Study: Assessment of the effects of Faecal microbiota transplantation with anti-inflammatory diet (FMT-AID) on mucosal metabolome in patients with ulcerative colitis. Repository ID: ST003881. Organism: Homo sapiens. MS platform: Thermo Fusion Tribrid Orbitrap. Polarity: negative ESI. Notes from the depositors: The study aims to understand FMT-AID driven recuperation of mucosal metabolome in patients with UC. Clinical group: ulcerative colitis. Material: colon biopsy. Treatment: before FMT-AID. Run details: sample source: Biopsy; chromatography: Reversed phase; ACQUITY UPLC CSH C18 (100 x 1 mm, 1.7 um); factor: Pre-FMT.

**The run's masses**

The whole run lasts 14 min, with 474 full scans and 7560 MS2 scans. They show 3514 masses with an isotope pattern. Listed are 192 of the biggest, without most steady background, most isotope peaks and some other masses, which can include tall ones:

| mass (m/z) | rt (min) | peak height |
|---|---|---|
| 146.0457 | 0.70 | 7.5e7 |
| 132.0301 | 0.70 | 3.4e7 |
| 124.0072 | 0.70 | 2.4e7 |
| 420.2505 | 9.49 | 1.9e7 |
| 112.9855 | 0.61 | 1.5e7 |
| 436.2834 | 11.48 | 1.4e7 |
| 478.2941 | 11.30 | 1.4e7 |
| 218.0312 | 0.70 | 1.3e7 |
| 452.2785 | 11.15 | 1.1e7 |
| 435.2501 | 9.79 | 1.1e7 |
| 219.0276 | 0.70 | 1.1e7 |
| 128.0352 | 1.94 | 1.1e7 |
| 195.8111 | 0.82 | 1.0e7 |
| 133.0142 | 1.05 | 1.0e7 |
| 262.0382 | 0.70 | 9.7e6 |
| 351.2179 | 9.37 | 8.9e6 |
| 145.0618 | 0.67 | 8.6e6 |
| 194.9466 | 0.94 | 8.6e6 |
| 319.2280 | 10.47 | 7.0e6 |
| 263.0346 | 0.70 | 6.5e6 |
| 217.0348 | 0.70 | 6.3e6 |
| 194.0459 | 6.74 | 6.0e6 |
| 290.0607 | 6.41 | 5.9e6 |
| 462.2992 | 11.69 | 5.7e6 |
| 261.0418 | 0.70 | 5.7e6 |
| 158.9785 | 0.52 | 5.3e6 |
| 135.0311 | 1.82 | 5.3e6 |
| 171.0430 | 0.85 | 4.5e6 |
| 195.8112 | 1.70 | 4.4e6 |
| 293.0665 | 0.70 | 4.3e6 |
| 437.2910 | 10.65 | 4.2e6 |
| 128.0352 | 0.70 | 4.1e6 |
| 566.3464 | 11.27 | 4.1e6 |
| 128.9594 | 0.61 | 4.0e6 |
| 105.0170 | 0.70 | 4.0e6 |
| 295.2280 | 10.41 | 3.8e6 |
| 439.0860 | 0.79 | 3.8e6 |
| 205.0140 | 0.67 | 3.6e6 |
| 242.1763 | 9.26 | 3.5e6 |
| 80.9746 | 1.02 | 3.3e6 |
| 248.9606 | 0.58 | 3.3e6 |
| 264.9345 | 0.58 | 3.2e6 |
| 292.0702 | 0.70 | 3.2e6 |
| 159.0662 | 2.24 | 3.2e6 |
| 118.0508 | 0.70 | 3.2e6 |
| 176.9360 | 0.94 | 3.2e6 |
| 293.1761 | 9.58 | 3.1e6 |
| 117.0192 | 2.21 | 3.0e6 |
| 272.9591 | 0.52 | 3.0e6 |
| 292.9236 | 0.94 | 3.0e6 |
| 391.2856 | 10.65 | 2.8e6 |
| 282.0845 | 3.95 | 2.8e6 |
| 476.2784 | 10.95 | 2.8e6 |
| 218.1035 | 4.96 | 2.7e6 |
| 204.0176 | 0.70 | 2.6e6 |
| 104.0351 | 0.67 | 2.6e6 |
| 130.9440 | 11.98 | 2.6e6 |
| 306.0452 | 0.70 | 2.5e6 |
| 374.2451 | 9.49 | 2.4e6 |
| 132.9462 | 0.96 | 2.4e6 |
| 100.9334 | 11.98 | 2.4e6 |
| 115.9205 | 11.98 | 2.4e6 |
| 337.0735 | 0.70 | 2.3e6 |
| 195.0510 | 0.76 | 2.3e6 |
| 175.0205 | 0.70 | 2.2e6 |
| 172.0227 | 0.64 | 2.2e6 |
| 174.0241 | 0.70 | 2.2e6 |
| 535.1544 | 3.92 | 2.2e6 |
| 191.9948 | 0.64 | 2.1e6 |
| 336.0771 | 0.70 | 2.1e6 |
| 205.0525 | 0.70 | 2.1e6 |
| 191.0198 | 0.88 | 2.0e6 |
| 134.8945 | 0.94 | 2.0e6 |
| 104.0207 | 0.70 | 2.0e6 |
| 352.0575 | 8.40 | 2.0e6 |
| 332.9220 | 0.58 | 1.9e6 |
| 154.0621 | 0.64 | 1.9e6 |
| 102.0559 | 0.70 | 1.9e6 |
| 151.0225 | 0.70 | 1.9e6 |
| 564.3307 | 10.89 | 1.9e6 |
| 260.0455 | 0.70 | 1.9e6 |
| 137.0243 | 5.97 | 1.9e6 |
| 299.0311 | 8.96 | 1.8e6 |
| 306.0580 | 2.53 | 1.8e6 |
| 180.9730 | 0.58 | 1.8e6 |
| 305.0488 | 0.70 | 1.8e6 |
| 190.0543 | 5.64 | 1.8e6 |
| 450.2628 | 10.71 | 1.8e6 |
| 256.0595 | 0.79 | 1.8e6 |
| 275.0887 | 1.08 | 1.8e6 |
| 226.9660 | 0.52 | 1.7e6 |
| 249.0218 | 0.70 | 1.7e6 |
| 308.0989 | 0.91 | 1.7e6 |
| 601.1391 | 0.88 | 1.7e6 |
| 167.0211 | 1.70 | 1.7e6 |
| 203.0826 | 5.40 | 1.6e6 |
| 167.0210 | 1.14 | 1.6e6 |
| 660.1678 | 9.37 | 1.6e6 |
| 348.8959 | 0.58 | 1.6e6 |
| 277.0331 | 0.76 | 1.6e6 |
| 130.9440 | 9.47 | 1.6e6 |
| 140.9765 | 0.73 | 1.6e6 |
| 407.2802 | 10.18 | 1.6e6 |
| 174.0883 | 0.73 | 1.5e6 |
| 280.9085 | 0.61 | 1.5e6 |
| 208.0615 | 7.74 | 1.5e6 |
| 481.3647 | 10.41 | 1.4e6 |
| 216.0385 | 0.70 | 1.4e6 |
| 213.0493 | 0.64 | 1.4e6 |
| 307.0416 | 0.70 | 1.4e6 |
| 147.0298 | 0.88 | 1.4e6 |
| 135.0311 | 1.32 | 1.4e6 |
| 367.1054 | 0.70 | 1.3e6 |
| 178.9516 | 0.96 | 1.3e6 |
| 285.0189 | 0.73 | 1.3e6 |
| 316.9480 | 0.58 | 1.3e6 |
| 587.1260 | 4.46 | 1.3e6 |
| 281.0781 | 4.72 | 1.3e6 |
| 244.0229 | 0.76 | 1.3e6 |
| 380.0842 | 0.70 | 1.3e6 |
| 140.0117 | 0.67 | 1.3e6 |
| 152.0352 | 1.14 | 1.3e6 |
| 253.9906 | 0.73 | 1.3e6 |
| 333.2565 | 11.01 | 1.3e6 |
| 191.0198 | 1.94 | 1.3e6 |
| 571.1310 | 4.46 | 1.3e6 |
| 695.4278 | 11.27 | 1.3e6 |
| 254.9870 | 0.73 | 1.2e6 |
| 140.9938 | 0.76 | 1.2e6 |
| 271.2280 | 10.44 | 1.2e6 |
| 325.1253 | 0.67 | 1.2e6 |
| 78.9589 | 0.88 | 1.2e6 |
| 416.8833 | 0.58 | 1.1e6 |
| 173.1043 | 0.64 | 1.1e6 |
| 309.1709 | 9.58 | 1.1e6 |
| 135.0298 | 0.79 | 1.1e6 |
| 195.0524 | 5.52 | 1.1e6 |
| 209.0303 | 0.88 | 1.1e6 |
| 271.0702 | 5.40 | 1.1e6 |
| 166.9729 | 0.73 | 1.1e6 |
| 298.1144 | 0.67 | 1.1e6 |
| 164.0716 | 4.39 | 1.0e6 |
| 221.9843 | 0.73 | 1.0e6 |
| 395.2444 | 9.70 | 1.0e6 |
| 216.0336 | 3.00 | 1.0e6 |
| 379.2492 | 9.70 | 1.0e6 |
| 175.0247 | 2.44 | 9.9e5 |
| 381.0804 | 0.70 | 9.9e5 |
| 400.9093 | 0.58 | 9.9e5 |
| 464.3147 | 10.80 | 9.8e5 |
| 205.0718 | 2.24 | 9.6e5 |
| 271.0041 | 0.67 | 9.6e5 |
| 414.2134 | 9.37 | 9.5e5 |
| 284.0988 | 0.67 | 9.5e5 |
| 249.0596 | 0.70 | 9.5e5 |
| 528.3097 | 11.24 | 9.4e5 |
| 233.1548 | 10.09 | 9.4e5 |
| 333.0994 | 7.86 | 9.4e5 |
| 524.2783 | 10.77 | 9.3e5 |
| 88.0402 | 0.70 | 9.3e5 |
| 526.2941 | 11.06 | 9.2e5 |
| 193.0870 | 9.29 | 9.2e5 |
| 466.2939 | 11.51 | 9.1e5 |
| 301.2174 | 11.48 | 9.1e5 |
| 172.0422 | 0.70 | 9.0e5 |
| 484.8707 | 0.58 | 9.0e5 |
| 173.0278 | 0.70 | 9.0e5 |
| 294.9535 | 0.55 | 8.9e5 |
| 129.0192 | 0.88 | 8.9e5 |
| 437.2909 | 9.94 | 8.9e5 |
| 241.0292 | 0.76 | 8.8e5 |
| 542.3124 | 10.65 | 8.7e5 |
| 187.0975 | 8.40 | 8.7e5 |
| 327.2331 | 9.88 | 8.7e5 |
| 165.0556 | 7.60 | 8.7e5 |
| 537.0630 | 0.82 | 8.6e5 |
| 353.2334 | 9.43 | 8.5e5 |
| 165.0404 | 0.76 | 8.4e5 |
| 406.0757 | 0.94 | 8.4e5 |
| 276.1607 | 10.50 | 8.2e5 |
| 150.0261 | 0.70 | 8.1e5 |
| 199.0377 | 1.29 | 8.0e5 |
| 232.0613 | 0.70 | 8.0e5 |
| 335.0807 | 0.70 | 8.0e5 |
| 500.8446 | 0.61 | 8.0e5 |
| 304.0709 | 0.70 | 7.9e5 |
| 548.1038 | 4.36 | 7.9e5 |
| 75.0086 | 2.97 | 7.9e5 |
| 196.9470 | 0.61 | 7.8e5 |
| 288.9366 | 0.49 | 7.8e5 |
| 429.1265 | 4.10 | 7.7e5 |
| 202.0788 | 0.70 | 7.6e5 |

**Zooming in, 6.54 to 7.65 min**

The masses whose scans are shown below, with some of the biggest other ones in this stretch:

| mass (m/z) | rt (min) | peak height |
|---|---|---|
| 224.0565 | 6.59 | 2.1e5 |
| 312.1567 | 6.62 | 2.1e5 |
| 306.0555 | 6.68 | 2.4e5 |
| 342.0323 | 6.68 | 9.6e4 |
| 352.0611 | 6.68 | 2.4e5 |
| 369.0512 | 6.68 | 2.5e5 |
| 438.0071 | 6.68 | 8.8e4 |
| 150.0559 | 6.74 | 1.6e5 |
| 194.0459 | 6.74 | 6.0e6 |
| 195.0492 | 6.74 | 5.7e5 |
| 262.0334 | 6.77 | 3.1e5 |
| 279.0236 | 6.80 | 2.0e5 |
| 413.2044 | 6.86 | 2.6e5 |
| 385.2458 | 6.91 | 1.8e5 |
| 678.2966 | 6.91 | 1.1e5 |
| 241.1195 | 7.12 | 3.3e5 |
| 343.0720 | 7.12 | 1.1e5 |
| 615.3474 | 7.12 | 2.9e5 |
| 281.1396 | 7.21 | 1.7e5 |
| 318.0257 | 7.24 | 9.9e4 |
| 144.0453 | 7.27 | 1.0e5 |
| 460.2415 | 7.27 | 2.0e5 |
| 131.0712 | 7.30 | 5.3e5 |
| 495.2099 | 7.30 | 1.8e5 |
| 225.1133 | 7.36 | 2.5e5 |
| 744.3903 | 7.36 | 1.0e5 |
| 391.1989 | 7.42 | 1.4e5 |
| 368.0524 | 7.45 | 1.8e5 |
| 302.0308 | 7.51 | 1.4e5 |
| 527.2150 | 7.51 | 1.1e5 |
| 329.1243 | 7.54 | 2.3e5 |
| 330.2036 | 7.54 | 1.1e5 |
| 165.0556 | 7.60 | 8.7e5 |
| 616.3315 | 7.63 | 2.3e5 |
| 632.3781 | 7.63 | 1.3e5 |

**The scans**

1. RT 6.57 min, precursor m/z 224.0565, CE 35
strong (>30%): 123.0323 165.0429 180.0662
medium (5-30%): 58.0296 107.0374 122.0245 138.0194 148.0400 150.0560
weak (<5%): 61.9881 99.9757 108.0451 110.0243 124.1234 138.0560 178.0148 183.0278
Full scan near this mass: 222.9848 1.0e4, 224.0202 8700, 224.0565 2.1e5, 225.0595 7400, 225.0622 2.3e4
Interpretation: Ion C10H10NO5-, likely [M-H]- of C10H11NO5; structure open. Class: Benzene and substituted derivatives.
Peaks:
180.0662 C9H10NO3- (loss of CO2)
165.0429 C8H7NO3-•
150.0560 C8H8NO2- (loss of C2H2O3)
148.0400 C8H6NO2- (loss of C2H4O3)
138.0194 C6H4NO3- (loss of C4H6O2)
123.0323 C6H5NO2-•
122.0245 C6H4NO2- (loss of C4H6O3)
58.0296 C2H4NO- (loss of C8H6O4)
Ranked candidates for C10H11NO5 [M-H]-:
0.14 3-acetamido-4-hydroxy-5-methoxybenzoic acid, COc1cc(C(=O)O)cc(NC(C)=O)c1O
0.07 COc1c(O)cc(C(=O)O)cc1NC(C)=O (in silico)
0.03 COc1cc(O)c(C(=O)O)cc1NC(C)=O (in silico)
0.76 something else

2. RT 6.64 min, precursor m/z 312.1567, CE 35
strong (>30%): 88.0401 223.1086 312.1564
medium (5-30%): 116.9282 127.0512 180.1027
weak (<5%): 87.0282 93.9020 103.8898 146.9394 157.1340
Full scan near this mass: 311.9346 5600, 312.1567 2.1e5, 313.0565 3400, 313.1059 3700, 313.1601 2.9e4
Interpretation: Ion formula probably C14H22N3O5-.
Peaks:
312.1564 precursor
223.1086 C11H15N2O3- (loss of C3H7NO2)
180.1027 C10H14NO2- (loss of C4H8N2O3)
157.1340 C8H17N2O- (loss of C6H5NO4)
127.0512 C5H7N2O2- (loss of C9H15NO3)
88.0401 C3H6NO2-

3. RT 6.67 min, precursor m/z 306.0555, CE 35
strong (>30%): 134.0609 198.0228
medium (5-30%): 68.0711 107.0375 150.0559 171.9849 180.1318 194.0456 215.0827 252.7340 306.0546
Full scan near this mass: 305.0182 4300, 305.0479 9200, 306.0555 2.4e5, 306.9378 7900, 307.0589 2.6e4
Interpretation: Composition C13H12N3O4S-; not identified further. Class: Benzene and substituted derivatives.
Peaks:
306.0546 precursor
215.0827 C12H11N2O2- (loss of CHNO2S)
198.0228 C8H8NO3S- (loss of C5H4N2O)
194.0456 C9H8NO4- (loss of C4H4N2S)
150.0559 C8H8NO2- (loss of C5H4N2O2S)
134.0609 C8H8NO- (loss of C5H4N2O3S)
107.0375 C6H5NO-•

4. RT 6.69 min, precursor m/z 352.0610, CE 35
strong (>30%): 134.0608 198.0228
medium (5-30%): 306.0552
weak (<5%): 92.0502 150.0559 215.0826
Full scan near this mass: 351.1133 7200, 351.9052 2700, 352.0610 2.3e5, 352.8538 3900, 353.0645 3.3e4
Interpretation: Comes out with scan 3, and together they fit one molecule, C13H13N3O4S, as [M-H]- there and [M+HCOO]- here. That would make the ion C14H14N3O6S-.
Peaks:
306.0552 C13H12N3O4S- (loss of CH2O2)
198.0228 C8H8NO3S- (loss of C6H6N2O3)
134.0608 C8H8NO-

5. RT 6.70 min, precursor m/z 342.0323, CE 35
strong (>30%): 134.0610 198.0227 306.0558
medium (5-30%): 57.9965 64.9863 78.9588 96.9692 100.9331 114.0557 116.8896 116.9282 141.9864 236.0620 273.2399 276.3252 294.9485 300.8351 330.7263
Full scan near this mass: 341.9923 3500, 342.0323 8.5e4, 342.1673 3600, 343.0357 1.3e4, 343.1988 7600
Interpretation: Comes out with scan 3, and together they fit one molecule, C13H13N3O4S, as [M-H]- there and [M+Cl]- here. The ion is then C13H13ClN3O4S-.
Peaks:
236.0620 C11H12N2O2S-•
198.0227 C8H8NO3S- (loss of C5H5ClN2O)
134.0610 C8H8NO-
114.0557 C5H8NO2-
96.9692 CH2ClO3-
78.9588 CClO2-

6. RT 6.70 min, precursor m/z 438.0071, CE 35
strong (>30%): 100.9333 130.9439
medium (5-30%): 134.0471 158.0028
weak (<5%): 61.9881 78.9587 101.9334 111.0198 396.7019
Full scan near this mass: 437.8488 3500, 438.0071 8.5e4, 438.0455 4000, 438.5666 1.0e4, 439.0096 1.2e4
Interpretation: Likely inorganic or metal-containing ion.

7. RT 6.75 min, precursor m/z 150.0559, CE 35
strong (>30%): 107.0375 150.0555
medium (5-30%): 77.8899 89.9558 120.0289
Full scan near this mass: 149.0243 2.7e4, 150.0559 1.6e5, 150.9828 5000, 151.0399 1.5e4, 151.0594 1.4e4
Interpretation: Composition C8H8NO2-; not identified further. May be an in-source fragment.
Peaks:
150.0555 precursor
107.0375 C6H5NO-•

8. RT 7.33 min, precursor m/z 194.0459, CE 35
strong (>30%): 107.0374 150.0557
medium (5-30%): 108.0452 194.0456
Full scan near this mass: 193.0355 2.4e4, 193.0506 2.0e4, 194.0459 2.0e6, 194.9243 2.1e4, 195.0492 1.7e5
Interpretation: Composition C9H8NO4-; not identified further. Class: Benzene and substituted derivatives. May be an in-source fragment.
Peaks:
194.0456 precursor
150.0557 C8H8NO2- (loss of CO2)
108.0452 C6H6NO- (loss of C3H2O3)
107.0374 C6H5NO-•

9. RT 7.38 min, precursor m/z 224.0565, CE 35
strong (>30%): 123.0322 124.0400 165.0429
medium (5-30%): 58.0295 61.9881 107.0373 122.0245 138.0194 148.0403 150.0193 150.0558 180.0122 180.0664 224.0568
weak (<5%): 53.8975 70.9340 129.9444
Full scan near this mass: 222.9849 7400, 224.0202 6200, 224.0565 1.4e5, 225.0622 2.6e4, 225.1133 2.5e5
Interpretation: Composition C10H10NO5-; not identified further. Class: Benzene and substituted derivatives.
Peaks:
224.0568 precursor
180.0664 C9H10NO3- (loss of CO2)
165.0429 C8H7NO3-•
150.0558 C8H8NO2- (loss of C2H2O3)
150.0193 C7H4NO3- (loss of C3H6O2)
148.0403 C8H6NO2- (loss of C2H4O3)
138.0194 C6H4NO3- (loss of C4H6O2)
124.0400 C6H6NO2- (loss of C4H4O3)
123.0322 C6H5NO2-•
122.0245 C6H4NO2- (loss of C4H6O3)
107.0373 C6H5NO-•
58.0295 C2H4NO- (loss of C8H6O4)

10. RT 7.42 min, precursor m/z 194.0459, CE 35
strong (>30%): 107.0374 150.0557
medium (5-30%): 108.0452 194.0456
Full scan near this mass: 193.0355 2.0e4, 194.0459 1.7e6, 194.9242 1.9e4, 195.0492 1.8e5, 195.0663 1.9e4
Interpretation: N-Acetyl Mesalazine, CC(=O)Nc1ccc(O)c(C(=O)O)c1; C9H9NO4, [M-H]-. No standard was run. Class: Benzene and substituted derivatives.
Peaks:
194.0456 precursor
150.0557 C8H8NO2- (loss of CO2)
108.0452 C6H6NO- (loss of C3H2O3)
107.0374 C6H5NO-•
Ranked candidates for C9H9NO4 [M-H]-:
0.96 N-Acetyl Mesalazine, CC(=O)Nc1ccc(O)c(C(=O)O)c1
0.04 something else

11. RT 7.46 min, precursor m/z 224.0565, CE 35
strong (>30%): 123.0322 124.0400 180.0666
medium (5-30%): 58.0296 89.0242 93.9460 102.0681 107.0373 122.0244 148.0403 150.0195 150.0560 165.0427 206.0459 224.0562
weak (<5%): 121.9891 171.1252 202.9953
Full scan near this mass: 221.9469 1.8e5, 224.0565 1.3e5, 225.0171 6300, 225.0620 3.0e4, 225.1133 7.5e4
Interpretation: Ion C10H10NO5-, likely [M-H]- of C10H11NO5; structure open.
Peaks:
224.0562 precursor
206.0459 C10H8NO4- (loss of H2O)
180.0666 C9H10NO3- (loss of CO2)
165.0427 C8H7NO3-•
150.0560 C8H8NO2- (loss of C2H2O3)
150.0195 C7H4NO3- (loss of C3H6O2)
148.0403 C8H6NO2- (loss of C2H4O3)
124.0400 C6H6NO2- (loss of C4H4O3)
123.0322 C6H5NO2-•
122.0244 C6H4NO2- (loss of C4H6O3)
89.0242 C3H5O3- (loss of C7H5NO2)
58.0296 C2H4NO- (loss of C8H6O4)
Ranked candidates for C10H11NO5 [M-H]-:
0.14 3-acetamido-4-hydroxy-5-methoxybenzoic acid, COc1cc(C(=O)O)cc(NC(C)=O)c1O
0.07 COc1c(O)cc(C(=O)O)cc1NC(C)=O (in silico)
0.03 COc1cc(O)c(C(=O)O)cc1NC(C)=O (in silico)
0.76 something else

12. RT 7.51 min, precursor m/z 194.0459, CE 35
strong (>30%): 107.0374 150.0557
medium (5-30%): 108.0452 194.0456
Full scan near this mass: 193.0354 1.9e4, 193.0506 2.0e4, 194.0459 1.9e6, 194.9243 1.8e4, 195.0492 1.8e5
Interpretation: N-Acetyl Mesalazine, CC(=O)Nc1ccc(O)c(C(=O)O)c1; C9H9NO4, [M-H]-. No standard was run.
Peaks:
194.0456 precursor
150.0557 C8H8NO2- (loss of CO2)
108.0452 C6H6NO- (loss of C3H2O3)
107.0374 C6H5NO-•
Ranked candidates for C9H9NO4 [M-H]-:
0.96 N-Acetyl Mesalazine, CC(=O)Nc1ccc(O)c(C(=O)O)c1
0.04 something else

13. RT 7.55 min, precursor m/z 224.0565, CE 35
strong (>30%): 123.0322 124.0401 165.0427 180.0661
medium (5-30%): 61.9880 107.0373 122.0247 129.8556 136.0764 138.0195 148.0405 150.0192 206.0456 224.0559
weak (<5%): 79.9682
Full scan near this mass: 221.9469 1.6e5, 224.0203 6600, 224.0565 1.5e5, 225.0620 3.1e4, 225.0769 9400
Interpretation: Ion C10H10NO5-, likely [M-H]- of C10H11NO5; structure open.
Peaks:
224.0559 precursor
206.0456 C10H8NO4- (loss of H2O)
180.0661 C9H10NO3- (loss of CO2)
165.0427 C8H7NO3-•
150.0192 C7H4NO3- (loss of C3H6O2)
148.0405 C8H6NO2- (loss of C2H4O3)
138.0195 C6H4NO3- (loss of C4H6O2)
136.0764 C8H10NO- (loss of C2O4)
124.0401 C6H6NO2- (loss of C4H4O3)
123.0322 C6H5NO2-•
122.0247 C6H4NO2- (loss of C4H6O3)
107.0373 C6H5NO-•

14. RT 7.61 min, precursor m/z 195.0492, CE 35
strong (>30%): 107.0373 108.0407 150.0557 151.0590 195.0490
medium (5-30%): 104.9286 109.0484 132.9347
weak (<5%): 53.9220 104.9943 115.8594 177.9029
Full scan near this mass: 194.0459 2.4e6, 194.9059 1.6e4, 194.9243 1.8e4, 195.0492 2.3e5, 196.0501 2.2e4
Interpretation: Composition C9H8NO4-; not identified further. The selected precursor is its M+1 isotope peak.

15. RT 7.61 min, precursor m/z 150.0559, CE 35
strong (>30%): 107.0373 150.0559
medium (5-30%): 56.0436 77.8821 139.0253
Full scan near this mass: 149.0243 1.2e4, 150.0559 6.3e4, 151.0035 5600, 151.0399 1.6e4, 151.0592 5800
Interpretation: Comes out with scan 10, whose fragments include this mass, so it may be a piece broken off in the ion source. Without that clue: Composition C8H8NO2-; not identified further. May be an in-source fragment.
Peaks:
150.0559 precursor
107.0373 C6H5NO-•

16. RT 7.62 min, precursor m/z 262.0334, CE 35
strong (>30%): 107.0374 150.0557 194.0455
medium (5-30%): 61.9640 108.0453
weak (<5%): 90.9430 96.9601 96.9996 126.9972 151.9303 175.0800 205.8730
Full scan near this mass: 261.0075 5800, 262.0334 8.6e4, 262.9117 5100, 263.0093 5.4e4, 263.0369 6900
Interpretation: Elutes with scan 10, and together they fit one molecule, C9H9NO4, as [M-H]- there and [M-H+HCOONa]- here. Likely N-Acetyl Mesalazine, CC(=O)Nc1ccc(O)c(C(=O)O)c1 (C9H9NO4, [M-H+HCOONa]-). Class: Benzene and substituted derivatives. This ion alone may not settle the call.
Peaks:
194.0455 C9H8NO4- (loss of CHNaO2)
150.0557 C8H8NO2- (piece *c1cc(NC(C)=O)ccc1O)
108.0453 C6H6NO- (loss of C4H3NaO5)
107.0374 C6H5NO-•

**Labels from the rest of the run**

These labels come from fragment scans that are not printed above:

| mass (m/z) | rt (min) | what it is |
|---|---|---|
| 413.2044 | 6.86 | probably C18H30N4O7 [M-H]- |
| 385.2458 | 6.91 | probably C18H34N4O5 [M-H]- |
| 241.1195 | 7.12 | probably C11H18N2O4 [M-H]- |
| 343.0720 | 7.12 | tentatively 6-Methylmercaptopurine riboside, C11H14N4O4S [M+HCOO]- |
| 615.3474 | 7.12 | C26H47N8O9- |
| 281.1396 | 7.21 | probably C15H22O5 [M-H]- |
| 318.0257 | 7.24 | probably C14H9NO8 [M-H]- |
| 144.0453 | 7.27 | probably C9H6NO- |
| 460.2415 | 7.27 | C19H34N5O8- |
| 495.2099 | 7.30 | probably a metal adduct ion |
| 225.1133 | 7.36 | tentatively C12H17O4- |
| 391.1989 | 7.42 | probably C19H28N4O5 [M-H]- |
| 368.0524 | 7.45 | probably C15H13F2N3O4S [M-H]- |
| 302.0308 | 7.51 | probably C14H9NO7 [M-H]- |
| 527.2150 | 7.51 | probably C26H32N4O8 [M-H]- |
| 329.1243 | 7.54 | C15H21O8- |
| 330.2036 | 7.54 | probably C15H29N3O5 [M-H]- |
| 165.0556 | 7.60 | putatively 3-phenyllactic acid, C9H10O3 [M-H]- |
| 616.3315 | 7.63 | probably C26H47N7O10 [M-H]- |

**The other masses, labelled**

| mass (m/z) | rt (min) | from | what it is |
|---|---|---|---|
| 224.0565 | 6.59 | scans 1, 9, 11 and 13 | probably C10H11NO5 [M-H]- |
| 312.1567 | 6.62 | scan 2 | tentatively C14H22N3O5- |
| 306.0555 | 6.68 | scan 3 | C13H12N3O4S-, which with 352.0611, 342.0323 and 369.0512 fits [M-H]- of C13H13N3O4S |
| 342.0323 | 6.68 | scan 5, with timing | probably [M+Cl]- of the molecule that gives 306.0555 (C13H13N3O4S) |
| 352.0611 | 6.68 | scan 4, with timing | probably [M+HCOO]- of the molecule that gives 306.0555 (C13H13N3O4S) |
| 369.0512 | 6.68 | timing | probably [M+NO3]- of the molecule that gives 306.0555 (C13H13N3O4S) |
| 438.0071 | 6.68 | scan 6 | probably an inorganic or metal-containing ion |
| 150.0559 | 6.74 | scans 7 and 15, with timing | C8H8NO2-, probably an in-source fragment of the molecule that gives 194.0459 (N-Acetyl Mesalazine) |
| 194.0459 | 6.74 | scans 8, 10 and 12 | N-Acetyl Mesalazine, C9H9NO4 [M-H]- |
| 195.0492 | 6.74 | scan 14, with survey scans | probably an isotope peak of 194.0459 |
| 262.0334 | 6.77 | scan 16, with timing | probably [M-H+HCOONa]- of the molecule that gives 194.0459 (N-Acetyl Mesalazine) |
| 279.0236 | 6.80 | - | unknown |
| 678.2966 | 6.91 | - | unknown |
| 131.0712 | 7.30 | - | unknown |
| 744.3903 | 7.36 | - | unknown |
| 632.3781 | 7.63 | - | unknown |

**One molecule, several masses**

- At 6.68 min, 4 masses probably come from one molecule, C13H13N3O4S: 306.0555 [M-H]-, 352.0611 [M+HCOO]-, 342.0323 [M+Cl]- and 369.0512 [M+NO3]-.
- At 6.74 min, 3 masses probably come from one molecule, N-Acetyl Mesalazine (C9H9NO4): 194.0459 [M-H]-, 262.0334 [M-H+HCOONa]- and 150.0559 fragment.